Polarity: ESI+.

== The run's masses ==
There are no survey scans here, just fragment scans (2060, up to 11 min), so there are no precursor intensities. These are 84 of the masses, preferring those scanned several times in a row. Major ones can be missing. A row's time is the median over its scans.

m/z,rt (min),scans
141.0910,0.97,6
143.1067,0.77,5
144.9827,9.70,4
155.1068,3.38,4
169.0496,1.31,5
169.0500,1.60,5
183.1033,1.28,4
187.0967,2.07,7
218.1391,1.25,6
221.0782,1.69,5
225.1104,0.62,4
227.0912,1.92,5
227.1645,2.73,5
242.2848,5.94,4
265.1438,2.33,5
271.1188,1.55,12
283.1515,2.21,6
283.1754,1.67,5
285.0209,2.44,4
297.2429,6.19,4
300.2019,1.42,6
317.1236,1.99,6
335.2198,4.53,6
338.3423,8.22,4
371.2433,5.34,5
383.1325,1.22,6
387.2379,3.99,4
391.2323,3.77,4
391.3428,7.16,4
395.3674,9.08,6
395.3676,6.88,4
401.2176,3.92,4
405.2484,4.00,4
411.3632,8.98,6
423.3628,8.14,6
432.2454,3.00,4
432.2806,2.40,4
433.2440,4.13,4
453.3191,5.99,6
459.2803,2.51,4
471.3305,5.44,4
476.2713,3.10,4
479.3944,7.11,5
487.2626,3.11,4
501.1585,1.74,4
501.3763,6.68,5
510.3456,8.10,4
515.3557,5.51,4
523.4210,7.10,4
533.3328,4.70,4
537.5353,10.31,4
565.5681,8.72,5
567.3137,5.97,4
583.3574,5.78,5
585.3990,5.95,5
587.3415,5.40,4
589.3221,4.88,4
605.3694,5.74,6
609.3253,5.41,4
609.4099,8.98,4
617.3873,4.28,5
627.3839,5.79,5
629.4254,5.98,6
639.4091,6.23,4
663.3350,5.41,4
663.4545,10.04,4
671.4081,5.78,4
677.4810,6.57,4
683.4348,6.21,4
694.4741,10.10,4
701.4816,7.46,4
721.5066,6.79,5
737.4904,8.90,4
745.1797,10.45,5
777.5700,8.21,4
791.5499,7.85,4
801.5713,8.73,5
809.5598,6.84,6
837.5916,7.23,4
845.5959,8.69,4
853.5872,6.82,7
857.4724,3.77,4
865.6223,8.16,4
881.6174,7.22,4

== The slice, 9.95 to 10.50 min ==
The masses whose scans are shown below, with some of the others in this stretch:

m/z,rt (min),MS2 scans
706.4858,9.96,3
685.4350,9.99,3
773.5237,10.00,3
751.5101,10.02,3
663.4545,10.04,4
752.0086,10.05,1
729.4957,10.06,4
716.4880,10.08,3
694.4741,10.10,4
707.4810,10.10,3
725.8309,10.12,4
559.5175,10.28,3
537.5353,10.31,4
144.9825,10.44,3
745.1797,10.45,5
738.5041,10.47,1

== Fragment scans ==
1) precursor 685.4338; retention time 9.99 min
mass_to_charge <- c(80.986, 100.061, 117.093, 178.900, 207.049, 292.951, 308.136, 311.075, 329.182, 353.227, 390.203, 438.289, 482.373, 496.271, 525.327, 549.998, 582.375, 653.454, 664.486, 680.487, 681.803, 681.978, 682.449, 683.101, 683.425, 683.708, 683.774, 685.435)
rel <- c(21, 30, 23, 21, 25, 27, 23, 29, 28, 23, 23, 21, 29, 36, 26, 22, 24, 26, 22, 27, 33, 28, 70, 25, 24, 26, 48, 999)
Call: Ion formula C42H63NaO4P+; adduct and structure open. This ion alone may not settle the call.

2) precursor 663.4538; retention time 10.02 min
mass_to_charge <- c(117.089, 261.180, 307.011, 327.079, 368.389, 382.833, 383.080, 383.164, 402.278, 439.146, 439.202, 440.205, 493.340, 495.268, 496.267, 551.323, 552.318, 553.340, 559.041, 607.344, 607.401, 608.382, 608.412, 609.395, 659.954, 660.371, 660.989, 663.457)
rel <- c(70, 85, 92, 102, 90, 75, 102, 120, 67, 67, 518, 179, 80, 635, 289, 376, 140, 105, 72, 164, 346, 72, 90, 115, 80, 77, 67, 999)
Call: C42H64O4P+; most likely C42H63O4P as [M+H]+. No structure assigned.

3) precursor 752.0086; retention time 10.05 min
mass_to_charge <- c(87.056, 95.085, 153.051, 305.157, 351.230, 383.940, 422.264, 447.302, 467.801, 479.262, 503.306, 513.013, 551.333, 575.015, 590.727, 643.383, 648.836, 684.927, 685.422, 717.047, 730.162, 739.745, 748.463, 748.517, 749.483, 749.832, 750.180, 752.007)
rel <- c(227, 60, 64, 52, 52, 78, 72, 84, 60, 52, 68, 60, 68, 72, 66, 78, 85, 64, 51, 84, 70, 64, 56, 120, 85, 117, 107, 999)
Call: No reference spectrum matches. No formula scored well. Low-mass fragments fit 95.085 C7H11+, 87.056 C3H7N2O+.

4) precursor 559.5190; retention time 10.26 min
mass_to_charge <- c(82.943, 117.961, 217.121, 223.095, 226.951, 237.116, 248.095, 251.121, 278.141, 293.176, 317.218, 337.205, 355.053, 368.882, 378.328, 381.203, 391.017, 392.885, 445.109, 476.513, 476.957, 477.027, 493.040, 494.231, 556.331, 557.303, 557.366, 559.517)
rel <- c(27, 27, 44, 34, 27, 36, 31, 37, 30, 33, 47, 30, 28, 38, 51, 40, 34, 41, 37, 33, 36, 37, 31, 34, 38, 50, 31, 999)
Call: Best ion formula, uncertain: C34H68N2NaO2+. This ion alone may not settle the call.

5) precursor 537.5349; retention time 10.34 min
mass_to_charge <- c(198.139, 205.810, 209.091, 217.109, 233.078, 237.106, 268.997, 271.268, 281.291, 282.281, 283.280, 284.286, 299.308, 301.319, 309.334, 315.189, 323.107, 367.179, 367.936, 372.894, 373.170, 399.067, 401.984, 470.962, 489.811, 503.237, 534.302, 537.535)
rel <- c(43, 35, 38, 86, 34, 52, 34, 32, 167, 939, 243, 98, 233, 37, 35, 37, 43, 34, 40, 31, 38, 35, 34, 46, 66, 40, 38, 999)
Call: Best ion formula, uncertain: C34H69N2O2+. This scan alone may not settle the call.

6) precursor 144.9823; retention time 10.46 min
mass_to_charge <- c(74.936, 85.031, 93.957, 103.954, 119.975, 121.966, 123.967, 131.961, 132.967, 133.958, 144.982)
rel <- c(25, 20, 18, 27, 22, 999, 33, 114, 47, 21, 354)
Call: Likely inorganic or metal-containing ion.

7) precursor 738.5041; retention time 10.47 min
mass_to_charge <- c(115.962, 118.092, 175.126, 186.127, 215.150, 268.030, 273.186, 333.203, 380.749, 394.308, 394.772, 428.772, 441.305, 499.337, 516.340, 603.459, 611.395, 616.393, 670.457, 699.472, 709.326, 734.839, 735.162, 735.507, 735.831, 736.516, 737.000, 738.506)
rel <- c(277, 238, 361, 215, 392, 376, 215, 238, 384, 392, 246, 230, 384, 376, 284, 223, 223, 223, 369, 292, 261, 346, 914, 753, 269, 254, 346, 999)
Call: Fragments: 616.393 C30H60NNaO8P+, 333.203 C18H30NaO4+. Best ion formula, uncertain: C39H74NNaO8P+.

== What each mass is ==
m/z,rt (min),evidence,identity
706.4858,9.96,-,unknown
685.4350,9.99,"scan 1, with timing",probably [M+Na]+ of the molecule that gives 663.4545 (C42H63O4P)
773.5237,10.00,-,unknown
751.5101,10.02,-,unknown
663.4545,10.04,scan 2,probably C42H63O4P [M+H]+
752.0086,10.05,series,"probably a PEG-type polymer or detergent, one of a series 44.026 Da apart in neutral mass"
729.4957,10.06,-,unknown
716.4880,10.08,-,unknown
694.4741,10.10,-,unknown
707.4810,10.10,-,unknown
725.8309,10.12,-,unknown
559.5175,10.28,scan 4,tentatively C34H68N2NaO2+
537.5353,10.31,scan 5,tentatively C34H69N2O2+
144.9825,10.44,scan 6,probably an inorganic or metal-containing ion
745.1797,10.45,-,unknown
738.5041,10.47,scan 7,tentatively C39H74NNaO8P+

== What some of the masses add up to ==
- At 10.04 min, 2 masses probably come from one molecule, C42H63O4P: 663.4545 [M+H]+ and 685.4350 [M+Na]+.